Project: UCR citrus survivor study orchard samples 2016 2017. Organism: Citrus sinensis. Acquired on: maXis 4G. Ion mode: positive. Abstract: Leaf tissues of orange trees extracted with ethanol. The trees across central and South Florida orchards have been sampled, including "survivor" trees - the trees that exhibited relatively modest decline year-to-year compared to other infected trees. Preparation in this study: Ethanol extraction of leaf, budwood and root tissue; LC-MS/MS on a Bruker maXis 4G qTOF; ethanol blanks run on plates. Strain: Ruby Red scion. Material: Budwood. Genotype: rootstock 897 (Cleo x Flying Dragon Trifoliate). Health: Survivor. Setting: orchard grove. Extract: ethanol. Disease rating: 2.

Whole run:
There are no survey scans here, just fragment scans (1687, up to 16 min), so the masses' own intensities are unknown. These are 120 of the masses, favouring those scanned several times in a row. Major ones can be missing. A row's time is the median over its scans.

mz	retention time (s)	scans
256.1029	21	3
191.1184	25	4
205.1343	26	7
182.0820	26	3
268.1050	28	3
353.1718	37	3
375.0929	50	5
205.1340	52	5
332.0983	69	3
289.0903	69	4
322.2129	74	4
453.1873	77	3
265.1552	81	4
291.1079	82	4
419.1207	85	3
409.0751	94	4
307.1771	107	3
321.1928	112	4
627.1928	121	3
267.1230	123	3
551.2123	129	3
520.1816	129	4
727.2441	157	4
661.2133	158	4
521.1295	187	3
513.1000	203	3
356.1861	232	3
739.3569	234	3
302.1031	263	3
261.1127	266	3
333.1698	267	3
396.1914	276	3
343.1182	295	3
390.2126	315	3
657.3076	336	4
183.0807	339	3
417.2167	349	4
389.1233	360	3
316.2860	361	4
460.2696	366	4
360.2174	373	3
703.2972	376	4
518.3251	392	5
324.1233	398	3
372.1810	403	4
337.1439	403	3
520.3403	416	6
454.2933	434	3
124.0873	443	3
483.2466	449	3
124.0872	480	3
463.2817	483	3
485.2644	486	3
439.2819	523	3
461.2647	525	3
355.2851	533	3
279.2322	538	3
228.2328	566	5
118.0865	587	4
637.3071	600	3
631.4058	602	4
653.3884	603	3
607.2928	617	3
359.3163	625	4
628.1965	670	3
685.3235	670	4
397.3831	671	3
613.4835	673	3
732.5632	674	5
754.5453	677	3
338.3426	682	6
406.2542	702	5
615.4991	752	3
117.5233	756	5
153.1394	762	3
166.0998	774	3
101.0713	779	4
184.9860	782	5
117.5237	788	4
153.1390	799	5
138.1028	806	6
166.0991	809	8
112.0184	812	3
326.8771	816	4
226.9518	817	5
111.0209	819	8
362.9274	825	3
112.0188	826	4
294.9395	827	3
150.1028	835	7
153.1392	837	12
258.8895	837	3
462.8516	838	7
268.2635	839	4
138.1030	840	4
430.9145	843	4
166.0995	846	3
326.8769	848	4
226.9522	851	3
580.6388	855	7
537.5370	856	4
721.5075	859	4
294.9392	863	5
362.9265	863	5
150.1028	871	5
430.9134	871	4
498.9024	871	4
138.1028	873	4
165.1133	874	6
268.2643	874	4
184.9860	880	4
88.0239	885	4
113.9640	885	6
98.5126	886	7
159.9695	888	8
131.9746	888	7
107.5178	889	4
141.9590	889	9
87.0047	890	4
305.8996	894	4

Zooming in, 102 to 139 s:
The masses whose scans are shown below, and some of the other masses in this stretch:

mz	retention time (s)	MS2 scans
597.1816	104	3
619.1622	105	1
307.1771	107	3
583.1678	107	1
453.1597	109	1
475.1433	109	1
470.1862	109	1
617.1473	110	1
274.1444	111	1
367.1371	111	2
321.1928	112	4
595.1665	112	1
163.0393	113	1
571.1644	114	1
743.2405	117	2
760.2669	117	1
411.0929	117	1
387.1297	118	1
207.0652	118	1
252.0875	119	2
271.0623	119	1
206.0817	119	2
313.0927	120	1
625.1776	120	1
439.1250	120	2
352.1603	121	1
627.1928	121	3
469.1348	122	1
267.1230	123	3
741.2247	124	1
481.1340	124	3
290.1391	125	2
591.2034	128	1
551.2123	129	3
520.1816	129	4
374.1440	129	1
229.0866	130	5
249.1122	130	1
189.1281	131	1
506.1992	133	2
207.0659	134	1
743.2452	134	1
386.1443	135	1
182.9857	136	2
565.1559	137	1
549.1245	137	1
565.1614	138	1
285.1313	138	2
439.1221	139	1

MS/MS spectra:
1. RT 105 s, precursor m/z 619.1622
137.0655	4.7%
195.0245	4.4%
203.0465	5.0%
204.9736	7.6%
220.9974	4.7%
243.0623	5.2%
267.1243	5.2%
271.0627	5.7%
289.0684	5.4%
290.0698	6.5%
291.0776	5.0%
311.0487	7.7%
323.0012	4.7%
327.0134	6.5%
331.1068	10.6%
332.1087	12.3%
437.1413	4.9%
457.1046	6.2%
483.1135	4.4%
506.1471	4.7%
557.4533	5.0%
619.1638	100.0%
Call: Ion formula C27H32NaO15+; adduct and structure open. This ion alone may not settle the call. Confidence 0.96.
Assigned peaks: 619.1638 = precursor; 437.1413 = C19H26NaO10+; 323.0012 = C11H8NaO10+; 289.0684 = C13H14NaO6+; 267.1243 = C14H19O5+; 243.0623 = C12H12NaO4+; 203.0465 = C13H8NaO+

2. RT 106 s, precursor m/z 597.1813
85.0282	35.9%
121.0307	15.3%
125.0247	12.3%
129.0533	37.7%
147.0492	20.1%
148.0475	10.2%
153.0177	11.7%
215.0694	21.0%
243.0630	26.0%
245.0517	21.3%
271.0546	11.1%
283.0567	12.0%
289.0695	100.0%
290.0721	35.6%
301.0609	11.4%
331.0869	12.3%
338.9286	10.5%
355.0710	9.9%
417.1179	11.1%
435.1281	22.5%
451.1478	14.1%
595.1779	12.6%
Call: Ion formula C27H33O15+; adduct and structure open.

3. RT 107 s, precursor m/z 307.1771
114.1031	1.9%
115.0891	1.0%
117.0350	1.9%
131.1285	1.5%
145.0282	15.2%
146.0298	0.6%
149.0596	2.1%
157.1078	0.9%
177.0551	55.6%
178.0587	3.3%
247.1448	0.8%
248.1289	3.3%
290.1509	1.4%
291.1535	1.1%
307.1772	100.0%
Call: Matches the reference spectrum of Feruloyl agmatine. Formula C15H22N4O3, ion [M+H]+, structure COc1cc(C=CC(=O)NCCCCN=C(N)N)ccc1O. Belongs to Phenylpropanoids and polyketides > Cinnamic acids and derivatives.
Assigned peaks: 307.1772 = precursor; 290.1509 = C15H20N3O3+ (loss of NH3); 248.1289 = C14H18NO3+ (piece *CCCCNC(=O)C=Cc1ccc(O)c(OC)c1); 247.1448 = C14H19N2O2+ (loss of CH4N2O); 177.0551 = C10H9O3+ feruloyl acylium; 149.0596 = C9H9O2+ (piece *C=Cc1ccc(O)c(OC)c1); 145.0282 = C9H5O2+; 131.1285 = C5H15N4+ (piece *NCCCCN=C(N)N); 114.1031 = C5H12N3+ (piece *CCCCN=C(N)N)

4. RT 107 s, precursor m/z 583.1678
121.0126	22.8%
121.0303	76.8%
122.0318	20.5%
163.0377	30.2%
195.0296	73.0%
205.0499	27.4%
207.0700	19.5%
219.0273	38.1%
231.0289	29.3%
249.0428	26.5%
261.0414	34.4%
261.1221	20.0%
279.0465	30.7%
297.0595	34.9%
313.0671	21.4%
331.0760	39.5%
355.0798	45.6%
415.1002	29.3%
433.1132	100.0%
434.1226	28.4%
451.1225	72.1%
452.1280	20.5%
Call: Ion formula C26H31O15+; adduct and structure open.

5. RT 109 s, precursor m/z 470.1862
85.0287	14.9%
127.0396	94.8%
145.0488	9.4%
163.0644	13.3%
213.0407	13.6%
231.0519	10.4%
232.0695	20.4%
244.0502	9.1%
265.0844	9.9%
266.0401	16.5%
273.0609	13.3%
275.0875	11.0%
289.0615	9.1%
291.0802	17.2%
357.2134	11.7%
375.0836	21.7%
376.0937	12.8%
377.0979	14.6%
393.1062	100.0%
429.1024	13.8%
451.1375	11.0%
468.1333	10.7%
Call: Small ions: 127.0396 C6H7O3+, 85.0287 C4H5O2+. No formula scored well. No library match.

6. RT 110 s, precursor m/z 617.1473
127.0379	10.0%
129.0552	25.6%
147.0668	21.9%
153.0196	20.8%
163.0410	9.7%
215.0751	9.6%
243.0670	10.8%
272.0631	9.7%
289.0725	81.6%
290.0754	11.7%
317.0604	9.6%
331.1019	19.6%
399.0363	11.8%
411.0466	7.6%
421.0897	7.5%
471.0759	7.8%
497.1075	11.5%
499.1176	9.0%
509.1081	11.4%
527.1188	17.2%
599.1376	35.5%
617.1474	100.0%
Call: Best ion formula, uncertain: C27H30NaO15+. This scan alone may not settle the call.

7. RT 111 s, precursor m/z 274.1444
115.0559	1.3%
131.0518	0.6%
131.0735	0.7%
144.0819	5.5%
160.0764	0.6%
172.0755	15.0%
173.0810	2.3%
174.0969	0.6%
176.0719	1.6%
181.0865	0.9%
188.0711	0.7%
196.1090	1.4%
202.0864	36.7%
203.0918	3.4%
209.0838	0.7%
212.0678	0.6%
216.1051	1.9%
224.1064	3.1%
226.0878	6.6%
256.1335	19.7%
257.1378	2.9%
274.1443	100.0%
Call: C16H20NO3+; most likely C16H19NO3 as [M+H]+. No structure assigned. Confidence 0.93. Class: Quinolines and derivatives.
Assigned peaks: 274.1443 = precursor; 256.1335 = C16H18NO2+ (loss of H2O); 224.1064 = C15H14NO+; 202.0864 = C12H12NO2+ (loss of C4H8O); 172.0755 = C11H10NO+; 144.0819 = C10H10N+
Possible structures (probability): COc1c(CC2OC2(C)C)c(=O)n(C)c2ccccc12 as [M+H]+ 0.14; Edulinine, COc1c(CC(O)C(C)(C)O)c(=O)n(C)c2ccccc12 as [M+H-H2O]+ 0.11; Orijanone, COc1c(CC(=O)C(C)C)c(=O)n(C)c2ccccc12 as [M+H]+ 0.11; COc1c2c(nc3c(C)cccc13)OC(C(C)(C)O)C2 as [M+H]+ (in silico) 0.06; other 0.58

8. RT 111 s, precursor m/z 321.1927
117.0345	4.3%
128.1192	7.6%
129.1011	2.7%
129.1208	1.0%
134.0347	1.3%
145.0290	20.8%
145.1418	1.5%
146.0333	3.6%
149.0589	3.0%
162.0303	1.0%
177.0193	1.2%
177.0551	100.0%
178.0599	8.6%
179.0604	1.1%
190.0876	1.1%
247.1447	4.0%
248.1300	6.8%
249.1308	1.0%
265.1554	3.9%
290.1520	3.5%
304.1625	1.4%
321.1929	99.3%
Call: C16H25N4O3+; most likely C16H24N4O3 as [M+H]+. No structure assigned. Confidence 0.98. Class: Cinnamic acids and derivatives.
Assigned peaks: 321.1929 = precursor; 247.1447 = C14H19N2O2+ (loss of C2H6N2O); 177.0551 = C10H9O3+; 145.0290 = C9H5O2+; 128.1192 = C6H14N3+; 117.0345 = C8H5O+
Possible structures for C16H24N4O3 [M+H]+ (probability): CN=C(N)NCCCCNC(=O)C=Cc1ccc(O)c(OC)c1 (in silico) 0.20; other 0.80

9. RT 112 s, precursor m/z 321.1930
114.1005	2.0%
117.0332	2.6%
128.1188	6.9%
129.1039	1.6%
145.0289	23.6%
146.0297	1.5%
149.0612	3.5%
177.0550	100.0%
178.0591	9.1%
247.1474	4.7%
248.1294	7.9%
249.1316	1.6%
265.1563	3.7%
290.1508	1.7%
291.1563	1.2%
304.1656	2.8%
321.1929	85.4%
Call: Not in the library, but it fragments like Feruloyl agmatine (COc1cc(C=CC(=O)NCCCCN=C(N)N)ccc1O) offset by +14.0157 = +CH2. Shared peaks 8, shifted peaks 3. Ion C16H25N4O3+, neutral C16H24N4O3. Most simply one more CH2 (methylated form or homolog), position undetermined. The formula is firmer than the structure.
Assigned peaks: 321.1929 = precursor; 304.1656 = C16H22N3O3+ (loss of NH3); 290.1508 = C15H20N3O3+ (loss of CH5N); 248.1294 = C14H18NO3+ (loss of C2H7N3); 177.0550 = C10H9O3+; 145.0289 = C9H5O2+; 128.1188 = C6H14N3+; 117.0332 = C8H5O+

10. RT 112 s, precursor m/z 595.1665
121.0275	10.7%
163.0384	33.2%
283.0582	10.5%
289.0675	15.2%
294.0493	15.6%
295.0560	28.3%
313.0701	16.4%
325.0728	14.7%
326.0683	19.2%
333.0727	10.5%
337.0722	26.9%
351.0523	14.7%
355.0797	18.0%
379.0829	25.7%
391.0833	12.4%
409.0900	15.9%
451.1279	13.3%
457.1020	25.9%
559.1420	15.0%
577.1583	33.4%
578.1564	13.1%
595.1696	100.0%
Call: Ion formula C27H31O15+; adduct and structure open. This scan alone may not settle the call.

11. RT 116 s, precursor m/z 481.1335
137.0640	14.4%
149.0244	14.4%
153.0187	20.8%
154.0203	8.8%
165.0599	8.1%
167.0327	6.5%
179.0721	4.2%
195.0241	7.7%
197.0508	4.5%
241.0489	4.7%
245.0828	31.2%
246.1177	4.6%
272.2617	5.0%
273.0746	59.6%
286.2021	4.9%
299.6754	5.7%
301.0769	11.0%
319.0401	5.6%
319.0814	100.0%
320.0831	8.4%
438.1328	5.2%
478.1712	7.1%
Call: C22H25O12+; most likely C22H24O12 as [M+H]+. No structure assigned. This scan alone may not settle the call. Confidence 0.81.
Assigned peaks: 319.0814 = C16H15O7+; 301.0769 = C9H17O11+; 241.0489 = C14H9O4+; 153.0187 = C7H5O4+; 149.0244 = C8H5O3+

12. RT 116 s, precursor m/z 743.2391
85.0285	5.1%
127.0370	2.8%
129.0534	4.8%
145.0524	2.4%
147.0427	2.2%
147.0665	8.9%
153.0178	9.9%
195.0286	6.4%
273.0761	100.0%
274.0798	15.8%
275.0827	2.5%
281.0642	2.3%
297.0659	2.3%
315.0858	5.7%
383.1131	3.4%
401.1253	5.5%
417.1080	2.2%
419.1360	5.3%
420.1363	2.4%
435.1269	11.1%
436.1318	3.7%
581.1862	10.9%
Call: C33H43O19+; most likely C33H42O19 as [M+H]+. No structure assigned. Confidence 0.98. Class: Flavonoids.
Assigned peaks: 581.1862 = C27H33O14+; 419.1360 = C21H23O9+; 401.1253 = C21H21O8+; 315.0858 = C17H15O6+; 273.0761 = C15H13O5+; 195.0286 = C9H7O5+; 153.0178 = C7H5O4+; 85.0285 = C4H5O2+

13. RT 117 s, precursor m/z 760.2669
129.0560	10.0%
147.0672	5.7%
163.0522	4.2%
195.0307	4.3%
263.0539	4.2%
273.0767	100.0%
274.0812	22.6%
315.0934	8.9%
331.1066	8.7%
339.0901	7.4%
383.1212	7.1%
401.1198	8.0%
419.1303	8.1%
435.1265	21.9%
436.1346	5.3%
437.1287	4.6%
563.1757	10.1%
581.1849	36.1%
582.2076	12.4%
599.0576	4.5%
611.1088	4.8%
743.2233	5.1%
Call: Appears at about the same time as scan 12, and together they fit one molecule, C33H42O19, as [M+H]+ there and [M+NH4]+ here. That would make the ion C33H46NO19+.
Assigned peaks: 582.2076 = C31H34O11+•; 581.1849 = C27H33O14+; 563.1757 = C27H31O13+; 315.0934 = C10H19O11+; 273.0767 = C15H13O5+
Possible structures for C33H42O19 [M+NH4]+ (probability): CC1OC(OCC2OC(Oc3cc(O)c4c(c3)OC(c3ccc(OC5OC(CO)C(O)C(O)C5O)cc3)CC4=O)C(O)C(O)C2O)C(O)C(O)C1O 0.16; CC1OC(OC2C(Oc3cc(O)c4c(c3)OC(c3ccc(O)cc3)CC4=O)OC(CO)C(O)C2O)C(O)C(O)C1OC1OC(CO)C(O)C(O)C1O 0.11; CC1OC(OC2C(Oc3cc(O)c4c(c3)OC(c3ccc(OC5OC(CO)C(O)C(O)C5O)cc3)CC4=O)OC(CO)C(O)C2O)C(O)C(O)C1O 0.09; other 0.64

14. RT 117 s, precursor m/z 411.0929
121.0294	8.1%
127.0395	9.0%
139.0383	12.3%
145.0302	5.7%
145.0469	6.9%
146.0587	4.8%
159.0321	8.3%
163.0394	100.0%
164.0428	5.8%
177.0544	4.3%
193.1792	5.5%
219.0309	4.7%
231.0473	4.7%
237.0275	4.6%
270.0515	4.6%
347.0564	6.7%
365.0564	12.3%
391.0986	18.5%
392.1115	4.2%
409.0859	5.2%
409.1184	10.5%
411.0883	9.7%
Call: C18H19O11+; most likely C18H20O12 as [M+H-H2O]+. No structure assigned. This scan alone may not settle the call. Confidence 0.90.
Assigned peaks: 411.0883 = precursor; 177.0544 = C10H9O3+; 163.0394 = C9H7O3+; 139.0383 = C7H7O3+; 127.0395 = C6H7O3+; 121.0294 = C7H5O2+
Possible structures for C18H20O12 [M+H-H2O]+ (probability): O=C(O)CC(=O)OCC1OC(OC(=O)C=Cc2ccc(O)c(O)c2)C(O)C(O)C1O (in silico) 0.15; O=C(O)CC(=O)OCC1OC(O)C(O)C(OC(=O)C=Cc2ccc(O)c(O)c2)C1O (in silico) 0.03; other 0.82

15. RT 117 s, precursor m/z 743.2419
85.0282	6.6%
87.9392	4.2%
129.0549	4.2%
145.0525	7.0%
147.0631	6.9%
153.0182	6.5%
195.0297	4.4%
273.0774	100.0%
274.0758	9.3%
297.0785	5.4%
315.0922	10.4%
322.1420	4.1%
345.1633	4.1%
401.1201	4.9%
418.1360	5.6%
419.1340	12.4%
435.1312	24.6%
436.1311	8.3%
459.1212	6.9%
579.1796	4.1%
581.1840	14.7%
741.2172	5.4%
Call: C33H43O19+; most likely C33H42O19 as [M+H]+. No structure assigned. Confidence 0.95. Class: Flavonoids.
Assigned peaks: 579.1796 = C20H35O19+; 459.1212 = C12H27O18+; 435.1312 = C21H23O10+; 419.1340 = C21H23O9+; 345.1633 = C27H21+; 315.0922 = C10H19O11+; 273.0774 = C15H13O5+; 195.0297 = C9H7O5+; 153.0182 = C7H5O4+; 129.0549 = C6H9O3+; 85.0282 = C4H5O2+

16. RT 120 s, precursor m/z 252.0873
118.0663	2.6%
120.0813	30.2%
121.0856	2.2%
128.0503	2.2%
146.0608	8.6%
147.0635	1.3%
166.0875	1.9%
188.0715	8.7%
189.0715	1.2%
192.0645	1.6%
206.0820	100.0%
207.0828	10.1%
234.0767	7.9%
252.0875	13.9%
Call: Ion formula C12H14NO5+; adduct and structure open. Confidence 1.00. Class: Carboxylic acids and derivatives.
Assigned peaks: 252.0875 = precursor; 234.0767 = C12H12NO4+ (loss of H2O); 206.0820 = C11H12NO3+ (loss of CH2O2); 188.0715 = C11H10NO2+ (loss of CH2O2 + H2O); 146.0608 = C9H8NO+; 120.0813 = C8H10N+

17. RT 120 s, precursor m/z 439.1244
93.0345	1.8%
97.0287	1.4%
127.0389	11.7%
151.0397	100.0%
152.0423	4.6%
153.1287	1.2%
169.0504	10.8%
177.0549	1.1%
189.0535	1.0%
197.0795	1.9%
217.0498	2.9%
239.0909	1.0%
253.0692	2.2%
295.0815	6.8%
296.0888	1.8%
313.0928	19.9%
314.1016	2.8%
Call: C20H23O11+; most likely C20H22O11 as [M+H]+. No structure assigned. Confidence 0.99. Class: Tannins.
Assigned peaks: 313.0928 = C14H17O8+; 295.0815 = C14H15O7+; 169.0504 = C8H9O4+; 151.0397 = C8H7O3+; 127.0389 = C6H7O3+
Possible structures for C20H22O11 [M+H]+ (probability): COc1cc(C(=O)OCC2OC(Oc3cc(O)cc(O)c3)C(O)C(O)C2O)ccc1O 0.24; COc1cc(C(=O)OCC2OC(Oc3c(C)occc3=O)C(O)C(O)C2O)ccc1O (in silico) 0.15; other 0.61

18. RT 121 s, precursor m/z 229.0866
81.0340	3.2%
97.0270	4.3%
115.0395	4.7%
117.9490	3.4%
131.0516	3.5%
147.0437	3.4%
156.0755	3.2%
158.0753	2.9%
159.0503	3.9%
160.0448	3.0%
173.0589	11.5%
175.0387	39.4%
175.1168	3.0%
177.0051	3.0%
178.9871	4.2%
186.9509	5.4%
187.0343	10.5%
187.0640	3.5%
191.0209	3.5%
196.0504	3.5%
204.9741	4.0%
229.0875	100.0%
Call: Ion formula C14H13O3+; adduct and structure open. Confidence 0.96.
Assigned peaks: 229.0875 = precursor; 175.0387 = C10H7O3+ (loss of C4H6); 147.0437 = C9H7O2+ (loss of C5H6O); 115.0395 = C5H7O3+; 81.0340 = C5H5O+
Possible structures for C14H14O4 [M+H-H2O]+ (probability): Marmesin, CC(C)(O)C1Cc2cc3ccc(=O)oc3cc2O1 0.07; Aegelinol, CC1(C)Oc2cc3oc(=O)ccc3cc2CC1O 0.06; other 0.87

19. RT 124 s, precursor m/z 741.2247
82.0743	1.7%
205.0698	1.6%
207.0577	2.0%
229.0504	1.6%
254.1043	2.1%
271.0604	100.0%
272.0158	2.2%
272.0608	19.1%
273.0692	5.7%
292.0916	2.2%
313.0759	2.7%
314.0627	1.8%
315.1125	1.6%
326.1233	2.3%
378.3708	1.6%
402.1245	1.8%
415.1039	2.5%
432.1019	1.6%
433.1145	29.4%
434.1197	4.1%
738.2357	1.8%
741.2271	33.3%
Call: Ion formula C33H41O19+; adduct and structure open. Confidence 1.00. Class: Flavonoids.
Assigned peaks: 433.1145 = C21H21O10+; 271.0604 = C15H11O5+
Possible structures (probability): Pelargonidin 3-robinobioside-5-glucoside, CC1OC(OCC2OC(Oc3cc4c(OC5OC(CO)C(O)C(O)C5O)cc(O)cc4[o+]c3-c3ccc(O)cc3)C(O)C(O)C2O)C(O)C(O)C1O as [M]+ 0.15; CC1OC(OC2C(Oc3cc(O)c4c(=O)cc(-c5ccc(OC6OC(CO)C(O)C(O)C6O)cc5)oc4c3)OC(CO)C(O)C2O)C(O)C(O)C1O as [M+H]+ 0.06; CC1OC(OCC2OC(Oc3cc4c(O)cc(OC5OC(CO)C(O)C(O)C5O)cc4[o+]c3-c3ccc(O)cc3)C(O)C(O)C2O)C(O)C(O)C1O as [M]+ 0.03; other 0.76

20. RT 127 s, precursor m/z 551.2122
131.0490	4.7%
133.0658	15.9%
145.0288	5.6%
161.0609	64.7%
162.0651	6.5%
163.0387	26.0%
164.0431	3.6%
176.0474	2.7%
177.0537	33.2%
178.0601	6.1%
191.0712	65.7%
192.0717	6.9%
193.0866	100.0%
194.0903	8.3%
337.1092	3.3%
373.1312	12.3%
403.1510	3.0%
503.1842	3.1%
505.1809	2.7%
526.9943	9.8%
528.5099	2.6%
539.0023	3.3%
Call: Best ion formula, uncertain: C27H35O12+. This scan alone may not settle the call. Confidence 0.79.
Assigned peaks: 193.0866 = C11H13O3+; 191.0712 = C11H11O3+; 163.0387 = C9H7O3+; 161.0609 = C10H9O2+; 145.0288 = C9H5O2+; 133.0658 = C9H9O+; 131.0490 = C9H7O+

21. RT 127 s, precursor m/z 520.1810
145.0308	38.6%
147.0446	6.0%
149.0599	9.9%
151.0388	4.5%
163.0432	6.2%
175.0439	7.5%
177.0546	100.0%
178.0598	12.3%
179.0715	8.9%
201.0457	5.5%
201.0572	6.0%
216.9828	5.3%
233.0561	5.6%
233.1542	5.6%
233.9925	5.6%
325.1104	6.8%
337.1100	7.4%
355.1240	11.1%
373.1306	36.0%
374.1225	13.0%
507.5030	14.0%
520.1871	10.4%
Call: C25H30NO11+; most likely C25H29NO11 as [M+H]+. No structure assigned. Confidence 0.91. Class: Carboxylic acids and derivatives.
Assigned peaks: 520.1871 = precursor; 374.1225 = C19H20NO7+; 373.1306 = C23H19NO4+•; 355.1240 = C13H23O11+; 233.1542 = C15H21O2+; 179.0715 = C10H11O3+; 177.0546 = C10H9O3+; 151.0388 = C8H7O3+; 149.0599 = C9H9O2+; 147.0446 = C9H7O2+
Possible structures for C25H29NO11 [M+H]+ (probability): COc1cc(C(O)C(CO)Oc2ccc(C=CC(=O)NC(CCC(=O)O)C(=O)O)cc2OC)ccc1O (in silico) 0.21; other 0.79

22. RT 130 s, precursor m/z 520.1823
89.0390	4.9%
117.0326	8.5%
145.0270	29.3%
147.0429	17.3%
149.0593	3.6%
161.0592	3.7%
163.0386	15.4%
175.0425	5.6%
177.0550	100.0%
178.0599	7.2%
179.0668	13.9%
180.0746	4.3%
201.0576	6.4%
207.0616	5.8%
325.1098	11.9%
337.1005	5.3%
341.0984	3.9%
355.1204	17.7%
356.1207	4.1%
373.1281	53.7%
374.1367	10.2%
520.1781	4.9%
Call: C25H30NO11+; most likely C25H29NO11 as [M+H]+. No structure assigned. Confidence 0.94. Class: Carboxylic acids and derivatives.
Assigned peaks: 520.1781 = precursor; 374.1367 = C20H22O7+•; 373.1281 = C20H21O7+; 356.1207 = C12H22NO11+; 355.1204 = C23H17NO3+•; 325.1098 = C22H15NO2+•; 177.0550 = C10H9O3+; 163.0386 = C9H7O3+; 89.0390 = C7H5+
Possible structures for C25H29NO11 [M+H]+ (probability): COc1cc(C(O)C(CO)Oc2ccc(C=CC(=O)NC(CCC(=O)O)C(=O)O)cc2OC)ccc1O (in silico) 0.21; other 0.79

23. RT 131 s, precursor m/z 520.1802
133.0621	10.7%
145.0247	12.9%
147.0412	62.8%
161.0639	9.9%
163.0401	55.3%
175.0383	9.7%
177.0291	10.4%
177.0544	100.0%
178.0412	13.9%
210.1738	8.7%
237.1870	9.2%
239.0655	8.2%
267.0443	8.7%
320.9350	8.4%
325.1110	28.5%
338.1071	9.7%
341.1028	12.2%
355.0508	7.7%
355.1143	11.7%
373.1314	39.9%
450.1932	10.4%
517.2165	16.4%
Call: C25H30NO11+; most likely C25H29NO11 as [M+H]+. No structure assigned. Confidence 0.90. Class: Carboxylic acids and derivatives. This scan alone may not settle the call.
Assigned peaks: 373.1314 = C23H19NO4+•; 341.1028 = C19H17O6+; 338.1071 = C12H20NO10+; 325.1110 = C22H15NO2+•; 177.0544 = C10H9O3+; 175.0383 = C10H7O3+; 163.0401 = C9H7O3+
Possible structures for C25H29NO11 [M+H]+ (probability): COc1cc(C(O)C(CO)Oc2ccc(C=CC(=O)NC(CCC(=O)O)C(=O)O)cc2OC)ccc1O (in silico) 0.19; other 0.81

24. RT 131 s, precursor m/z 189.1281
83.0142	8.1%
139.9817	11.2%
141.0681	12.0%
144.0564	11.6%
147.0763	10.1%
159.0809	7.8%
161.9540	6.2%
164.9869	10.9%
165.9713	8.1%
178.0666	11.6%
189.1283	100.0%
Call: Ion formula C13H17O+; adduct and structure open. This scan alone may not settle the call.

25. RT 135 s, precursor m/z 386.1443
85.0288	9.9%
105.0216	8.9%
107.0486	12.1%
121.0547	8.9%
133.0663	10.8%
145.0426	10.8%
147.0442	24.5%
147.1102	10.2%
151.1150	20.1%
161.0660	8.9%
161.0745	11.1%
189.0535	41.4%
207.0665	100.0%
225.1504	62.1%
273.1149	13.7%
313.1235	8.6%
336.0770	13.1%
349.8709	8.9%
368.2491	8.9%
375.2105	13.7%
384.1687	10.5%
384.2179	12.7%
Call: Best ion formula, uncertain: C17H24NO9+.

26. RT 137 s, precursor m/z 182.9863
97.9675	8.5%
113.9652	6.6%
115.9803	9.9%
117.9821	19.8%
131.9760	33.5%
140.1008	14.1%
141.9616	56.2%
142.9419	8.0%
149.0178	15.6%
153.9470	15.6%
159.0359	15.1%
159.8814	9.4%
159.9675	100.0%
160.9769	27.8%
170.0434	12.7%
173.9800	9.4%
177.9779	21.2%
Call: Reads as inorganic or metal-containing ion. Confidence 0.80.

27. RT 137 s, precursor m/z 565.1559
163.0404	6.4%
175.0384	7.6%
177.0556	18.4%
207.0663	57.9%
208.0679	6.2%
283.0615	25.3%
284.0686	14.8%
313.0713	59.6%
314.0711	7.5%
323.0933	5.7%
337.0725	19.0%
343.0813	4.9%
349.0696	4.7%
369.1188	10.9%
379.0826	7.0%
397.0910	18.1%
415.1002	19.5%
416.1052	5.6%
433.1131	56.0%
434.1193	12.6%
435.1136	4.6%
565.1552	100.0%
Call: [M+H]+ of C26H28O14. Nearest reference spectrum Isovitexin 2''-O-arabinoside, c12c(O)c(C3OC(CO)C(O)C(O)C3OC3OCC(O)C(O)C3O)c(O)cc1oc(-c1ccc(O)cc1)cc2=O; the fit is partial, so an isomer is as likely. Alternative with the same formula: O=c1c(-c2ccc(O)cc2)coc2c(C3OC(CO)C(O)C(OC4OCC(O)C(O)C4O)C3O)c(O)cc(O)c12. Belongs to Phenylpropanoids and polyketides > Flavonoids.
Assigned peaks: 565.1552 = precursor; 433.1131 = C21H21O10+; 397.0910 = C21H17O8+; 337.0725 = C19H13O6+; 323.0933 = C19H15O5+; 313.0713 = C17H13O6+; 284.0686 = C16H12O5+•; 283.0615 = C16H11O5+

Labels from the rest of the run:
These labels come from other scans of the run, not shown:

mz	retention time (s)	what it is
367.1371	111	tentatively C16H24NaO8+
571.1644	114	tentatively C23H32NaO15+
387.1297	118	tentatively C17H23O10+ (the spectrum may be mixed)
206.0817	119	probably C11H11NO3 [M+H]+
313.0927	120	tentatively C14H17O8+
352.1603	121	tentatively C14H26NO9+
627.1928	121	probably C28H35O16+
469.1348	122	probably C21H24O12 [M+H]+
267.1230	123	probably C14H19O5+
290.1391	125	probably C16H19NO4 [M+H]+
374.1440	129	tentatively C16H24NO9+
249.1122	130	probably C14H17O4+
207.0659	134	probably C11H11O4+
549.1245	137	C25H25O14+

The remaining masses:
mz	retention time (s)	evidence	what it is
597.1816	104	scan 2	probably C27H33O15+
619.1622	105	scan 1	probably C27H32NaO15+
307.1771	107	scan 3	putatively Feruloyl agmatine, C15H22N4O3 [M+H]+
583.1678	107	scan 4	probably C26H31O15+
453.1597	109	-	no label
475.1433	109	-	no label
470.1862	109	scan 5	no label
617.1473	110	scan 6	tentatively C27H30NaO15+
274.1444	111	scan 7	probably C16H19NO3 [M+H]+
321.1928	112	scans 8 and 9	probably C16H24N4O3 [M+H]+
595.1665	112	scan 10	probably C27H31O15+
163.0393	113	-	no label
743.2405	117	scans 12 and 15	probably C33H42O19 [M+H]+
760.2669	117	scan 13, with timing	probably [M+NH4]+ of the molecule that gives 743.2405 (C33H42O19)
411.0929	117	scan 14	probably C18H20O12 [M+H-H2O]+
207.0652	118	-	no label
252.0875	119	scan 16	C12H14NO5+
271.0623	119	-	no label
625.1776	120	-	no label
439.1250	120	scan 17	probably C20H22O11 [M+H]+
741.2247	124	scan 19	C33H41O19+
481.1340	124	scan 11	probably C22H24O12 [M+H]+
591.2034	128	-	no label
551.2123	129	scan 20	tentatively C27H35O12+
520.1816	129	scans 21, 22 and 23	probably C25H29NO11 [M+H]+
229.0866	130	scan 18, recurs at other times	C14H13O3+ (perhaps background, or a peak's tail)
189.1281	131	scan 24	probably C13H17O+
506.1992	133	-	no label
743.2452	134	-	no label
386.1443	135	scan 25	tentatively C17H24NO9+
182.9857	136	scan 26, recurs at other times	probably an inorganic or metal-containing ion (perhaps background, or a peak's tail)
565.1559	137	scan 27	tentatively Isovitexin 2''-O-arabinoside or an isomer, C26H28O14 [M+H]+
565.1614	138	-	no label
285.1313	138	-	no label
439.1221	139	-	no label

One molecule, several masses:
- At 117 s, 2 masses probably come from one molecule, C33H42O19: 743.2405 [M+H]+ and 760.2669 [M+NH4]+.